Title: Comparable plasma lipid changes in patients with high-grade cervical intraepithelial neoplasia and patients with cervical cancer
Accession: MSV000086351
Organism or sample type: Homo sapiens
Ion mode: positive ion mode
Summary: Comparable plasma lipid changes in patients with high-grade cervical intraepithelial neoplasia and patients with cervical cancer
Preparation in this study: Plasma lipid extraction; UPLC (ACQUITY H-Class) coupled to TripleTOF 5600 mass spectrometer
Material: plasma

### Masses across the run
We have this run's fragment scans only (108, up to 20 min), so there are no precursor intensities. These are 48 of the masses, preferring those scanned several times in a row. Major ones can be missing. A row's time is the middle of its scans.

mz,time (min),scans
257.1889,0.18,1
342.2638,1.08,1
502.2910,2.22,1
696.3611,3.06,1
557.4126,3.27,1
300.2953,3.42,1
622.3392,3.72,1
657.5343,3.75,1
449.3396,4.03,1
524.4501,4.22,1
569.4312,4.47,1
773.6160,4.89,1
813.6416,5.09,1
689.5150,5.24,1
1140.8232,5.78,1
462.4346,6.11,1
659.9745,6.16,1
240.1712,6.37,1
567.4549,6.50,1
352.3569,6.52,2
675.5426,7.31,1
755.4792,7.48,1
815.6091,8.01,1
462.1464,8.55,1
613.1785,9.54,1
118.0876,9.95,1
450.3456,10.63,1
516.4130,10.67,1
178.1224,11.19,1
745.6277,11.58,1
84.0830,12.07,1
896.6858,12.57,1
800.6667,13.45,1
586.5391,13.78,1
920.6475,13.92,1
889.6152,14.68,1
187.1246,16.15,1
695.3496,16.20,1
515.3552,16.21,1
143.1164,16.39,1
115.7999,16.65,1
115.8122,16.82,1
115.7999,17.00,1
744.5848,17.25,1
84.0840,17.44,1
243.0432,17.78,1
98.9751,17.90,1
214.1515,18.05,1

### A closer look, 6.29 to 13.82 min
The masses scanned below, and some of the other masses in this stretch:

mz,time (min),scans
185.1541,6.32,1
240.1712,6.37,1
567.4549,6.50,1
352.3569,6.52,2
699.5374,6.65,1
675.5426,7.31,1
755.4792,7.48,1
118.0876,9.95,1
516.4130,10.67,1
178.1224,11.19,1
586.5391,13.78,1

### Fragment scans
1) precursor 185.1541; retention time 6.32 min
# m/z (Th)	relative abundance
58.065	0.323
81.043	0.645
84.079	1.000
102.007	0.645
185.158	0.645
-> Best ion formula, uncertain: C11H21O2+.

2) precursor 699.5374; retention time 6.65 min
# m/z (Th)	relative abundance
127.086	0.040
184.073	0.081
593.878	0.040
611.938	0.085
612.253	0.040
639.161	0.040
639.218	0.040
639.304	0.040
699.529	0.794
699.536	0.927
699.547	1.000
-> Best ion formula, uncertain: C39H76N2O6P+. A better scan would help confirm this.

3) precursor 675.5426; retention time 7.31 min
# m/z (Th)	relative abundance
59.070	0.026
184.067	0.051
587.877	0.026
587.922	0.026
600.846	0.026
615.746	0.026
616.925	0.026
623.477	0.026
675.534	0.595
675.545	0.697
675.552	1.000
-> Likely formula C37H75N2O6P ([M+H]+, ion C37H76N2O6P+).

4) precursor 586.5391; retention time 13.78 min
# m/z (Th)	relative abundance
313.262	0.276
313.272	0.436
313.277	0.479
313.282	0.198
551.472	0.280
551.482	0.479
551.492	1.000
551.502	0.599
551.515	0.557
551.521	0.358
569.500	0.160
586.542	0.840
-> Best ion formula, uncertain: C35H72NO5+.

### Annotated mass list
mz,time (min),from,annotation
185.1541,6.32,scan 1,tentatively C11H21O2+
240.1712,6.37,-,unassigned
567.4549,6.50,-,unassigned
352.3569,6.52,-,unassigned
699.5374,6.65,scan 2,tentatively C39H76N2O6P+
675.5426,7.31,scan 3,probably C37H75N2O6P [M+H]+
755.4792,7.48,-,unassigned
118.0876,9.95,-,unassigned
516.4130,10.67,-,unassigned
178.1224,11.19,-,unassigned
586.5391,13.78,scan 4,tentatively C35H72NO5+